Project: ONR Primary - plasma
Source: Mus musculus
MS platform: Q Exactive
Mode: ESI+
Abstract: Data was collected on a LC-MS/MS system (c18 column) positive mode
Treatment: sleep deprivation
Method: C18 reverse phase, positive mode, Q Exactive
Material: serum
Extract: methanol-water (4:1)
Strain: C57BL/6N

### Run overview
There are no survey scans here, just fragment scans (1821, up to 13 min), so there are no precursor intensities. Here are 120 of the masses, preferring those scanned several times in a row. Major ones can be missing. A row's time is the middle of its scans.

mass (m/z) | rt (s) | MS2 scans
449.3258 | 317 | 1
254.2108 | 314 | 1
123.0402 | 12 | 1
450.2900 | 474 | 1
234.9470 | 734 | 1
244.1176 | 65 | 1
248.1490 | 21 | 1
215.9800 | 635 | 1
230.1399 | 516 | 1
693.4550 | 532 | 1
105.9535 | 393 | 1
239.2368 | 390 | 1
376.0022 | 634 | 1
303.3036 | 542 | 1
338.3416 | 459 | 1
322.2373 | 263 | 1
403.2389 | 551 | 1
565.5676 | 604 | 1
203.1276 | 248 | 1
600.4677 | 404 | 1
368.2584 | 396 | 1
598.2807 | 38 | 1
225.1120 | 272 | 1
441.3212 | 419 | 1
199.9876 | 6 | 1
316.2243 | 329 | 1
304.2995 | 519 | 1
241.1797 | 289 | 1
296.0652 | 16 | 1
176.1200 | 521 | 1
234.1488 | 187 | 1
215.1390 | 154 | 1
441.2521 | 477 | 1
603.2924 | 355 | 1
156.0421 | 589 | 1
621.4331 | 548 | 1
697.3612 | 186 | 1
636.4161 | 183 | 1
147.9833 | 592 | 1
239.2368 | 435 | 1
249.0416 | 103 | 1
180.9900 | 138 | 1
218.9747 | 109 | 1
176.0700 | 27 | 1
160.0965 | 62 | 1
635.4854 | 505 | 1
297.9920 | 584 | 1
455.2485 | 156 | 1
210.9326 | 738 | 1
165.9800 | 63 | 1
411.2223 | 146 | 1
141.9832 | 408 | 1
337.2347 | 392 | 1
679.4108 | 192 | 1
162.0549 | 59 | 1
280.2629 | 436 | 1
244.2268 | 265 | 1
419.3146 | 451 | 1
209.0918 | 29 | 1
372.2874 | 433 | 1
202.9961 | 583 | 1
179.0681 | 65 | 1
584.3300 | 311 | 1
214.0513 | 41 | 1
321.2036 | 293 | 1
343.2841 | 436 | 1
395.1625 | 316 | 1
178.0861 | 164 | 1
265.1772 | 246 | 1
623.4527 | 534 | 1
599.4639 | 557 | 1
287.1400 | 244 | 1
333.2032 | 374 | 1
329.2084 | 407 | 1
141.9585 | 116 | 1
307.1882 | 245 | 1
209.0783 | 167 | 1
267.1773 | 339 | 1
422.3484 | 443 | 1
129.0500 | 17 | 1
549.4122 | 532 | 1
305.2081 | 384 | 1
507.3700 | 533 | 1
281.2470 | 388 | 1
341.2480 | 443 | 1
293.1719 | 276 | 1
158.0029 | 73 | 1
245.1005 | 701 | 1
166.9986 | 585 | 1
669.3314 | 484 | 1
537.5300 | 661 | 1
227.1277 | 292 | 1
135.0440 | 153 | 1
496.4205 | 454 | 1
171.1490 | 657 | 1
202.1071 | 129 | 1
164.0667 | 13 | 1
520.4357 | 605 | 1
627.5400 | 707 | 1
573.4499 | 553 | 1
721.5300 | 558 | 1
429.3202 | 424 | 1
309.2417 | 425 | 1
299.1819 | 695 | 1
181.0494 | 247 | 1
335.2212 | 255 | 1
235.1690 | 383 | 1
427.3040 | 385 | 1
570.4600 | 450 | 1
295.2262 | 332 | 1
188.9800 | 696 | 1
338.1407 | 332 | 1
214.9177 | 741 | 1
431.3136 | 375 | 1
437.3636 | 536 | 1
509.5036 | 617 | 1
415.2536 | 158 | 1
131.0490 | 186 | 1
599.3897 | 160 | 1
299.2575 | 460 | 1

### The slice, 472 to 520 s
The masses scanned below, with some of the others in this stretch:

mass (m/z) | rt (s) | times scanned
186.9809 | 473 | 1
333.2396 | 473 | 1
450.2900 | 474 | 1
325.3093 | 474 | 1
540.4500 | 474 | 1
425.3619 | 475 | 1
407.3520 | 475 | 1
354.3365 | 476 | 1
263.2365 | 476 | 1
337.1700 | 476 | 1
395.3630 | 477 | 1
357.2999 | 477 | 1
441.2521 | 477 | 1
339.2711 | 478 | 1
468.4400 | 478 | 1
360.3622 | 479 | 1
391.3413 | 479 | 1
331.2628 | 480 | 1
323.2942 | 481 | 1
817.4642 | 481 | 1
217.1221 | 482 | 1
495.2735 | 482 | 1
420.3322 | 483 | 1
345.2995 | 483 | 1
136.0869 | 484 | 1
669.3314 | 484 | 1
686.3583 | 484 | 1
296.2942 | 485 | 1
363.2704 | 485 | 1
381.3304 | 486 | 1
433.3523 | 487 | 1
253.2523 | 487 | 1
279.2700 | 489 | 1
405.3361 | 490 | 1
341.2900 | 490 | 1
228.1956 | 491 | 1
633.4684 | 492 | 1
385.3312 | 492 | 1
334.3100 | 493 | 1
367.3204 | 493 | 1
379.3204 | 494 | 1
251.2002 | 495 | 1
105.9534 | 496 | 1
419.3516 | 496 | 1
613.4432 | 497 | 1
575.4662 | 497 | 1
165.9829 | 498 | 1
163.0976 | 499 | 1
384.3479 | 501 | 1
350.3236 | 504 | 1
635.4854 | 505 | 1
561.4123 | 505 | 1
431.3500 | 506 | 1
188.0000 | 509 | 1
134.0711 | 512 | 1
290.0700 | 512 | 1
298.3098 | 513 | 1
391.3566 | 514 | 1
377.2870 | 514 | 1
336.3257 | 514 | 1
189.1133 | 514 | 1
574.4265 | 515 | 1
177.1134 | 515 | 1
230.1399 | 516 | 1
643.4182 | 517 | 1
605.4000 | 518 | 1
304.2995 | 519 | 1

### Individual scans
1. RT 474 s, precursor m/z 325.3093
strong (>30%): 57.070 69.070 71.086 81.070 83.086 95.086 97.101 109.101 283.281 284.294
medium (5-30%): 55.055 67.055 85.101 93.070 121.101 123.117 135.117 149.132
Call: The ion is C21H41O2+. Likely class: Fatty Acyls.
Peak formulas, by exact mass:
149.132: C11H17+
135.117: C10H15+
123.117: C9H15+
121.101: C9H13+
109.101: C8H13+
97.101: C7H13+
95.086: C7H11+
93.070: C7H9+
85.101: C6H13+
83.086: C6H11+
81.070: C6H9+
71.086: C5H11+
69.070: C5H9+
67.055: C5H7+
57.070: C4H9+
55.055: C4H7+

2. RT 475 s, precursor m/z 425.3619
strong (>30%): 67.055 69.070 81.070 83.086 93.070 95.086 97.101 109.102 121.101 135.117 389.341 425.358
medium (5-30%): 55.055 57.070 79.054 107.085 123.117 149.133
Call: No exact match. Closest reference: MG 18:1 ([M+H]+ 357.2999), shifted by +68.0626 (+C5H8). Formula C26H48O4, [M+H]+. The scaffold is a hypothesis.
Peak formulas, by exact mass:
425.358: C26H49O4+ (precursor)
149.133: C11H17+
135.117: C10H15+
123.117: C9H15+
121.101: C9H13+
109.102: C8H13+
107.085: C8H11+
97.101: C7H13+
95.086: C7H11+
93.070: C7H9+
83.086: C6H11+
81.070: C6H9+
79.054: C6H7+
69.070: C5H9+
67.055: C5H7+
57.070: C4H9+
55.055: C4H7+

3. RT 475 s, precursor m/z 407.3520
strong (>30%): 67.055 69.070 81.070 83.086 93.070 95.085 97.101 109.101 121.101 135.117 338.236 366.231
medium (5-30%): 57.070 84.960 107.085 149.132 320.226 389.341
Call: Appears at about the same time as scan 2, and together they fit one molecule, C26H48O4, as [M+H]+ there and [M+H-H2O]+ here. That would make the ion C26H47O3+.
Peak formulas, by exact mass:
389.341: C26H45O2+ (loss of H2O)
149.132: C11H17+
135.117: C10H15+
121.101: C9H13+
109.101: C8H13+
107.085: C8H11+
97.101: C7H13+
95.085: C7H11+
93.070: C7H9+
83.086: C6H11+
81.070: C6H9+
69.070: C5H9+
67.055: C5H7+
57.070: C4H9+

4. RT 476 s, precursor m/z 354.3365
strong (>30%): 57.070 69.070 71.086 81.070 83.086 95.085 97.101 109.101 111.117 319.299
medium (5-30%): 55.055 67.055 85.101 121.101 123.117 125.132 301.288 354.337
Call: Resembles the [M+H]+ spectrum of FA 22:1 amide (m/z 338.3417); the precursor differs by +O. So [M+H]+ of C22H43NO2. Most simply an extra oxygen (hydroxylated or oxidized form), position undetermined. The scaffold is a hypothesis.
Peak formulas, by exact mass:
354.337: C22H44NO2+ (precursor)
319.299: C22H39O+ (loss of H2O + NH3)
125.132: C9H17+
123.117: C9H15+
121.101: C9H13+
111.117: C8H15+
109.101: C8H13+
97.101: C7H13+
95.085: C7H11+
85.101: C6H13+
83.086: C6H11+
81.070: C6H9+
71.086: C5H11+
69.070: C5H9+
67.055: C5H7+
57.070: C4H9+
55.055: C4H7+

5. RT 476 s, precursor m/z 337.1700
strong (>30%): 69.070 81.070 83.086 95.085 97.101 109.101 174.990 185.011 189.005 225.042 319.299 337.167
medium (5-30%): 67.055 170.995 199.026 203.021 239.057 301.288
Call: Small ions: 109.101 C8H13+, 97.101 C7H13+, 95.085 C7H11+, 83.086 C6H11+, 81.070 C6H9+, 69.070 C5H9+, 67.055 C5H7+.

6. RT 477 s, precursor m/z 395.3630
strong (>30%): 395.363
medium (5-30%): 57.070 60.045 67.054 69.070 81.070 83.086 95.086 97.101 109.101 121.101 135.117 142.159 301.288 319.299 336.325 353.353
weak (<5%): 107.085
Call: Tentative composition C24H47N2O2+.
Peak formulas, by exact mass:
395.363: C24H47N2O2+ (precursor)
353.353: C22H45N2O+ (loss of C2H2O)
336.325: C22H42NO+ (loss of C2H5NO)
319.299: C22H39O+ (loss of C2H8N2O)
301.288: C22H37+
142.159: C9H20N+
135.117: C10H15+
121.101: C9H13+
109.101: C8H13+
107.085: C8H11+
97.101: C7H13+
95.086: C7H11+
83.086: C6H11+
81.070: C6H9+
69.070: C5H9+
67.054: C5H7+
60.045: C2H6NO+
57.070: C4H9+

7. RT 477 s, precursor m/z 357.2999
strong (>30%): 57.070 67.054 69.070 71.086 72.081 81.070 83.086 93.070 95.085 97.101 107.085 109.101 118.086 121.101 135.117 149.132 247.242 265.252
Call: C21H40O4, seen as [M+H]+: MG 18:1.
Peak formulas, by exact mass:
265.252: C18H33O+ (loss of C3H8O3)
247.242: C18H31+
149.132: C11H17+
135.117: C10H15+
121.101: C9H13+
109.101: C8H13+
107.085: C8H11+
97.101: C7H13+
95.085: C7H11+
93.070: C7H9+
83.086: C6H11+
81.070: C6H9+
71.086: C5H11+
69.070: C5H9+
67.054: C5H7+
57.070: C4H9+

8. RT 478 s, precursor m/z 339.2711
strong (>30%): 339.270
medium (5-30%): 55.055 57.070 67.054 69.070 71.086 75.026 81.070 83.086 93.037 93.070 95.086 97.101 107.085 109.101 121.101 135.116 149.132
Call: The ion is best explained as C21H39OS+.
Peak formulas, by exact mass:
339.270: C21H39OS+ (precursor)
149.132: C11H17+ (loss of C10H22OS)
135.116: C10H15+
121.101: C9H13+
109.101: C8H13+
107.085: C8H11+
97.101: C7H13+
95.086: C7H11+
93.070: C7H9+
93.037: C3H9OS+
83.086: C6H11+
81.070: C6H9+
75.026: C3H7S+
71.086: C5H11+
69.070: C5H9+
67.054: C5H7+
57.070: C4H9+
55.055: C4H7+

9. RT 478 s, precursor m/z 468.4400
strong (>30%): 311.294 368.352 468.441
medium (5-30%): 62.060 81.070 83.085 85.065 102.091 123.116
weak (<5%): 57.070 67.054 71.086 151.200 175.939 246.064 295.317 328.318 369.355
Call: [M+H]+ of C29H57NO3; probably CCCCCCCCCCCCCCCCCC(=O)OCCN1C(C)(C)CC(O)CC1(C)C or a near isomer. Likely class: Fatty Acyls.
Peak formulas, by exact mass:
468.441: C29H58NO3+ (precursor)
368.352: C23H46NO2+ (loss of C6H12O)
311.294: C20H39O2+ (loss of C9H19NO)
123.116: C9H15+
102.091: C5H12NO+
85.065: C5H9O+
83.085: C6H11+
81.070: C6H9+
71.086: C5H11+
67.054: C5H7+
62.060: C2H8NO+
57.070: C4H9+

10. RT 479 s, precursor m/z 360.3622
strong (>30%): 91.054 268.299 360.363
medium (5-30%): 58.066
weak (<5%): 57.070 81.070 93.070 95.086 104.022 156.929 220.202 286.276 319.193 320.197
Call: Cetalkonium, CCCCCCCCCCCCCCCC[N+](C)(C)Cc1ccccc1 or a close isomer (C25H46N, [M]+).
Peak formulas, by exact mass:
360.363: C25H46N+ (precursor)
268.299: C18H38N+ (loss of C7H8)
95.086: C7H11+
93.070: C7H9+
91.054: C7H7+
81.070: C6H9+
58.066: C3H8N+
57.070: C4H9+

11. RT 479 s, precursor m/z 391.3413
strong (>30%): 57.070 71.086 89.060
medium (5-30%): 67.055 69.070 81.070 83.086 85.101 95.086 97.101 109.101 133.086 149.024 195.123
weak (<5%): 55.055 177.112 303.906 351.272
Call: [M+H]+ of C22H46O5; a weak lead is 2-[2-[2-(2-tetradecoxyethoxy)ethoxy]ethoxy]ethanol, CCCCCCCCCCCCCCOCCOCCOCCOCCO or something close to it. Likely class: Organooxygen compounds.
Peak formulas, by exact mass:
195.123: C8H19O5+ (loss of C14H28)
109.101: C8H13+
97.101: C7H13+
95.086: C7H11+
85.101: C6H13+
83.086: C6H11+
81.070: C6H9+
71.086: C5H11+
69.070: C5H9+
67.055: C5H7+
57.070: C4H9+
55.055: C4H7+

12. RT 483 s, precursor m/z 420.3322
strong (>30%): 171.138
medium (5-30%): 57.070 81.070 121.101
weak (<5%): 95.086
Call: Likely Triethylene glycol bis(2-ethylhexanoate), CCCCC(CC)C(=O)OCCOCCOCCOC(=O)C(CC)CCCC (C22H42O6, [M+NH4]+).
Peak formulas, by exact mass:
171.138: C10H19O2+ (piece *CCOC(=O)C(CC)CCCC)
121.101: C9H13+
95.086: C7H11+
81.070: C6H9+
57.070: C4H9+ (piece *CCCC)
Ranked candidates for C22H42O6 [M+NH4]+:
Triethylene glycol bis(2-ethylhexanoate), CCCCC(CC)C(=O)OCCOCCOCCOC(=O)C(CC)CCCC, p=83%
none of these, p=17%

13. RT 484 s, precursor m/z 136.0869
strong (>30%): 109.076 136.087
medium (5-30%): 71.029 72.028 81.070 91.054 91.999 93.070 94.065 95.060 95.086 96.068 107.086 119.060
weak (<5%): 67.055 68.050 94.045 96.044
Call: The ion is C7H10N3+.
Peak formulas, by exact mass:
136.087: C7H10N3+ (precursor)
119.060: C7H7N2+ (loss of NH3)
109.076: C6H9N2+ (loss of HCN)
95.060: C5H7N2+ (loss of C2H3N)
94.065: C6H8N+ (loss of CH2N2)
81.070: C6H9+ (loss of CHN3)
68.050: C4H6N+ (loss of C3H4N2)
67.055: C5H7+ (loss of C2H3N3)

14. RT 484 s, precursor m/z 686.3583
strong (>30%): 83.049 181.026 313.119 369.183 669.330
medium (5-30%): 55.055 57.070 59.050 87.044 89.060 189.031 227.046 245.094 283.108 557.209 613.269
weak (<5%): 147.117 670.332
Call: C34H58NO9P2+; most likely C34H54O9P2 as [M+NH4]+. No structure assigned.
Peak formulas, by exact mass:
669.330: C34H55O9P2+ (loss of NH3)
613.269: C30H47O9P2+ (loss of C4H11N)
369.183: C19H30O5P+
313.119: C15H22O5P+
283.108: C14H20O4P+
245.094: C11H18O4P+
227.046: C10H12O4P+
189.031: C7H10O4P+
181.026: C5H10O5P+
147.117: C11H15+
87.044: C4H7O2+
83.049: C5H7O+
59.050: C3H7O+
57.070: C4H9+
55.055: C4H7+

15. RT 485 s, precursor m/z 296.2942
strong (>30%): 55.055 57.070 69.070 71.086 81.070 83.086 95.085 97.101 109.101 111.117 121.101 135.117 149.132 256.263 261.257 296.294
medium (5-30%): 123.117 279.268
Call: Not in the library, but it fragments like FA 22:1 amide offset by -42.0470 = -C3H6. Likely C19H37NO, observed as [M+H]+. Most simply C3H6 fewer (shorter chain), position undetermined.
Peak formulas, by exact mass:
296.294: C19H38NO+ (precursor)
279.268: C19H35O+ (loss of NH3)
261.257: C19H33+ (loss of H2O + NH3)
149.132: C11H17+
135.117: C10H15+
123.117: C9H15+ (loss of C10H23NO)
121.101: C9H13+
111.117: C8H15+ (loss of C11H23NO)
109.101: C8H13+ (loss of C11H25NO)
97.101: C7H13+ (loss of C12H25NO)
95.085: C7H11+
83.086: C6H11+
81.070: C6H9+
71.086: C5H11+
69.070: C5H9+
57.070: C4H9+
55.055: C4H7+

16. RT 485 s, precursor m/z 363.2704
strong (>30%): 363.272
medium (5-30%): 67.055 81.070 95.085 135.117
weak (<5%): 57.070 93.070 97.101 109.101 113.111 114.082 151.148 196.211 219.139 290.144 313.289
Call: Small ions: 151.148 C11H19+, 135.117 C10H15+, 109.101 C8H13+, 97.101 C7H13+, 95.085 C7H11+, 93.070 C7H9+, 81.070 C6H9+, 67.055 C5H7+.

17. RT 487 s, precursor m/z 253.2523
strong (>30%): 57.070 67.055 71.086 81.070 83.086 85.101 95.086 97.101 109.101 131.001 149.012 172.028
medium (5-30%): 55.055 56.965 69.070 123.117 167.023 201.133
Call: The ion is C17H33O+.
Peak formulas, by exact mass:
123.117: C9H15+ (loss of C8H18O)
109.101: C8H13+ (loss of C9H20O)
97.101: C7H13+ (loss of C10H20O)
95.086: C7H11+ (loss of C10H22O)
85.101: C6H13+ (loss of C11H20O)
83.086: C6H11+ (loss of C11H22O)
81.070: C6H9+ (loss of C11H24O)
71.086: C5H11+ (loss of C12H22O)
69.070: C5H9+ (loss of C12H24O)
67.055: C5H7+ (loss of C12H26O)
57.070: C4H9+ (loss of C13H24O)
55.055: C4H7+ (loss of C13H26O)
Ranked candidates for C17H34O2 [M+H-H2O]+:
4-hydroxyheptadecan-6-one, CCCCCCCCCCCC(=O)CC(O)CCC, p=16%
2-hydroxyheptadecan-4-one, CCCCCCCCCCCCCC(=O)CC(C)O, p=12%
none of these, p=72%

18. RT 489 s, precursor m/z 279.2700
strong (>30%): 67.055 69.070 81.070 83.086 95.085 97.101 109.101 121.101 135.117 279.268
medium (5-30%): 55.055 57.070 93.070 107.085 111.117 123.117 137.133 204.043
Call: Small ions: 137.133 C10H17+, 135.117 C10H15+, 123.117 C9H15+, 121.101 C9H13+, 111.117 C8H15+, 109.101 C8H13+, 107.085 C8H11+, 97.101 C7H13+, 95.085 C7H11+, 93.070 C7H9+, 83.086 C6H11+, 81.070 C6H9+, 69.070 C5H9+, 67.055 C5H7+, 57.070 C4H9+, 55.055 C4H7+.

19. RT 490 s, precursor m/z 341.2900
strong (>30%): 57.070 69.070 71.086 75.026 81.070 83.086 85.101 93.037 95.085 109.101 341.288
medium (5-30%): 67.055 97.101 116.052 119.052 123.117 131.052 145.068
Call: Small ions: 123.117 C9H15+, 109.101 C8H13+, 97.101 C7H13+, 95.085 C7H11+, 85.101 C6H13+, 83.086 C6H11+, 81.070 C6H9+, 71.086 C5H11+, 69.070 C5H9+, 67.055 C5H7+, 57.070 C4H9+.

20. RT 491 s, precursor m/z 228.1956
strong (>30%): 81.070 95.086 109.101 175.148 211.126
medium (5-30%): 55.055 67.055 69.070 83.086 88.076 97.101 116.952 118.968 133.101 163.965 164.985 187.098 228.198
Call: The ion is C13H26NO2+.
Peak formulas, by exact mass:
228.198: C13H26NO2+ (precursor)
175.148: C13H19+ (loss of 2 H2O + NH3)
133.101: C10H13+
109.101: C8H13+ (loss of C5H13NO2)
97.101: C7H13+ (loss of C6H13NO2)
95.086: C7H11+ (loss of C6H15NO2)
88.076: C4H10NO+ (loss of C9H16O)
83.086: C6H11+ (loss of C7H15NO2)
81.070: C6H9+ (loss of C7H17NO2)
69.070: C5H9+ (loss of C8H17NO2)
67.055: C5H7+ (loss of C8H19NO2)
55.055: C4H7+ (loss of C9H19NO2)

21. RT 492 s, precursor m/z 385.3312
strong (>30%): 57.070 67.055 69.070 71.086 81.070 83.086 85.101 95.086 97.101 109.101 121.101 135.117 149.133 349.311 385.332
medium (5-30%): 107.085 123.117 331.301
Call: C23H45O4+; most likely C23H44O4 as [M+H]+. No structure assigned. Likely class: Fatty Acyls.
Peak formulas, by exact mass:
385.332: C23H45O4+ (precursor)
349.311: C23H41O2+ (loss of 2 H2O)
149.133: C11H17+
135.117: C10H15+
123.117: C9H15+
121.101: C9H13+
109.101: C8H13+
107.085: C8H11+
97.101: C7H13+
95.086: C7H11+
85.101: C6H13+
83.086: C6H11+
81.070: C6H9+
71.086: C5H11+
69.070: C5H9+
67.055: C5H7+
57.070: C4H9+
Ranked candidates for C23H44O4 [M+H]+:
Tricosanedioic acid, O=C(O)CCCCCCCCCCCCCCCCCCCCCC(=O)O, p=7%
none of these, p=93%

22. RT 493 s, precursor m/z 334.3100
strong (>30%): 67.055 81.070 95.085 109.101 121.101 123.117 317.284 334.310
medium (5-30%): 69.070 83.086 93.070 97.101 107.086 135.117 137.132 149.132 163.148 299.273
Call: The ion is C22H40NO+. Likely class: Fatty Acyls.
Peak formulas, by exact mass:
334.310: C22H40NO+ (precursor)
317.284: C22H37O+ (loss of NH3)
299.273: C22H35+ (loss of H2O + NH3)
163.148: C12H19+ (loss of C10H21NO)
149.132: C11H17+ (loss of C11H23NO)
137.132: C10H17+ (loss of C12H23NO)
135.117: C10H15+ (loss of C12H25NO)
123.117: C9H15+
121.101: C9H13+
109.101: C8H13+
107.086: C8H11+
97.101: C7H13+
95.085: C7H11+
93.070: C7H9+
83.086: C6H11+
81.070: C6H9+
69.070: C5H9+
67.055: C5H7+

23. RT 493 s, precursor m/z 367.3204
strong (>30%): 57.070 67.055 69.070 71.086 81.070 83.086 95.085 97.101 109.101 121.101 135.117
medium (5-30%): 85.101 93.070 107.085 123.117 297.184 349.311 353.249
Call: Appears at about the same time as scan 21, and the two masses fit one molecule, C23H44O4, as [M+H]+ there and [M+H-H2O]+ here. [M+H-H2O]+ of MG 20:1, C23H44O4.
Peak formulas, by exact mass:
349.311: C23H41O2+ (loss of H2O)
135.117: C10H15+
123.117: C9H15+
121.101: C9H13+
109.101: C8H13+
107.085: C8H11+
97.101: C7H13+
95.085: C7H11+
93.070: C7H9+
85.101: C6H13+
83.086: C6H11+
81.070: C6H9+
71.086: C5H11+
69.070: C5H9+
67.055: C5H7+
57.070: C4H9+

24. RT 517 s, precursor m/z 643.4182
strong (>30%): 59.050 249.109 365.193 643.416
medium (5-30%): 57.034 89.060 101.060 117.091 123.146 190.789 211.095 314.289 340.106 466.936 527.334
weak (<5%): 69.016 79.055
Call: Small ions: 117.091 C6H13O2+, 101.060 C5H9O2+, 89.060 C4H9O2+, 59.050 C3H7O+, 57.034 C3H5O+.

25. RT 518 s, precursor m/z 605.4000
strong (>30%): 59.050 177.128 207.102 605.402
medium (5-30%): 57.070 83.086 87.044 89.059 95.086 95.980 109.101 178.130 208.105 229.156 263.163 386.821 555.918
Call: Small ions: 109.101 C8H13+, 95.086 C7H11+, 89.059 C4H9O2+, 87.044 C4H7O2+, 59.050 C3H7O+, 57.070 C4H9+.

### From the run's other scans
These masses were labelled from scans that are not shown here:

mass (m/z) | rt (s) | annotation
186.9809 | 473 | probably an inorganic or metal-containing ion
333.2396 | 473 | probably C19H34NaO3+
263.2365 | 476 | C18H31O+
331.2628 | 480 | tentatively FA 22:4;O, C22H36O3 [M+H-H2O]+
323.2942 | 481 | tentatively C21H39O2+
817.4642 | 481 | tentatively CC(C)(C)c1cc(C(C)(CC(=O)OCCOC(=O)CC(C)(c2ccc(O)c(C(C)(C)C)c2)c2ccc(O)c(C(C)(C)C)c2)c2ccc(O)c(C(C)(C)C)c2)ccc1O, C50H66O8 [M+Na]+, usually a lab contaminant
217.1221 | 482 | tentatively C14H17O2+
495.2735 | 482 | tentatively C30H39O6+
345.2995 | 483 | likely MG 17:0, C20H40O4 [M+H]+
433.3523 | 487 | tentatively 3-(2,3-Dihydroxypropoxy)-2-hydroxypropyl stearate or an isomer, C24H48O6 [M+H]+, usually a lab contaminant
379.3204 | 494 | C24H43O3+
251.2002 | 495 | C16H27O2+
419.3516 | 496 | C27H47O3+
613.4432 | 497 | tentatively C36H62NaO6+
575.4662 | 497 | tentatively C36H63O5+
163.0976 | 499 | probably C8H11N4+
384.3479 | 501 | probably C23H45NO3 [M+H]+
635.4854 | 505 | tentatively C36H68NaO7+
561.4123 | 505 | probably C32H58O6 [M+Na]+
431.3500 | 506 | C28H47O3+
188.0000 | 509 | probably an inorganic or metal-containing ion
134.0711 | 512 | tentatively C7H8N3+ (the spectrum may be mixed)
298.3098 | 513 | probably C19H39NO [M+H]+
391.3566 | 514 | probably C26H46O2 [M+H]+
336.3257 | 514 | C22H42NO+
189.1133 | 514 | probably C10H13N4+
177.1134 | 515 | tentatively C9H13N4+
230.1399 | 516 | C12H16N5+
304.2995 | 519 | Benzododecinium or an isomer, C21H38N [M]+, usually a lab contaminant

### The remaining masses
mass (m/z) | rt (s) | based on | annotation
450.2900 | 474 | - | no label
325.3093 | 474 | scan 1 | C21H41O2+
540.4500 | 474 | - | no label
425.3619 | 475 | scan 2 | probably C26H48O4 [M+H]+
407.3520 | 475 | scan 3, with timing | probably [M+H-H2O]+ of the molecule that gives 425.3619 (C26H48O4)
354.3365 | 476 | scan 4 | probably C22H43NO2 [M+H]+
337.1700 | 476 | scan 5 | no label
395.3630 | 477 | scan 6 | tentatively C24H47N2O2+
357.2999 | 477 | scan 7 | putatively MG 18:1, C21H40O4 [M+H]+
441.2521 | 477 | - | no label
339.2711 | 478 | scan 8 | C21H39OS+
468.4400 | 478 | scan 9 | likely CCCCCCCCCCCCCCCCCC(=O)OCCN1C(C)(C)CC(O)CC1(C)C or an isomer, C29H57NO3 [M+H]+, usually a lab contaminant
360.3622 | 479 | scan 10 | Cetalkonium or an isomer, C25H46N [M]+, usually a lab contaminant
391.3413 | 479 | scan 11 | tentatively 2-[2-[2-(2-tetradecoxyethoxy)ethoxy]ethoxy]ethanol or an isomer, C22H46O5 [M+H]+, usually a lab contaminant
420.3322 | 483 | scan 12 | likely Triethylene glycol bis(2-ethylhexanoate), C22H42O6 [M+NH4]+, usually a lab contaminant
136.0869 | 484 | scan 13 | C7H10N3+
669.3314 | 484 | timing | probably [M+H]+ of the molecule that gives 686.3583 (C34H54O9P2)
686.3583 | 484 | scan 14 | probably C34H54O9P2 [M+NH4]+
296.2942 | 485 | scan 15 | probably C19H37NO [M+H]+
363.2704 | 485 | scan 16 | no label
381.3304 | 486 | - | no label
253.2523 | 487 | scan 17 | C17H33O+
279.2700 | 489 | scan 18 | no label
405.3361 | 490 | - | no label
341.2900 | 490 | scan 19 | no label
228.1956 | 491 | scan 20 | C13H26NO2+
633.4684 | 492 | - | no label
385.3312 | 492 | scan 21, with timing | probably [M+H]+ of the molecule that gives 367.3204 (MG 20:1)
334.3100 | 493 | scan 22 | C22H40NO+
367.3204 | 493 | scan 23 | MG 20:1, C23H44O4 [M+H-H2O]+
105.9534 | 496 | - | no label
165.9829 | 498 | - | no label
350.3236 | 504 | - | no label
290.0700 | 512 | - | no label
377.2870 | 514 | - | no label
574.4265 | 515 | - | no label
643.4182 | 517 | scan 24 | no label
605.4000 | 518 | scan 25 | no label

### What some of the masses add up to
- At 475 s, 2 masses probably come from one molecule, C26H48O4: 425.3619 [M+H]+ and 407.3520 [M+H-H2O]+.
- At 484 s, 2 masses probably come from one molecule, C34H54O9P2: 686.3583 [M+NH4]+ and 669.3314 [M+H]+.
- At 493 s, 2 masses probably come from one molecule, MG 20:1 (C23H44O4): 367.3204 [M+H-H2O]+ and 385.3312 [M+H]+.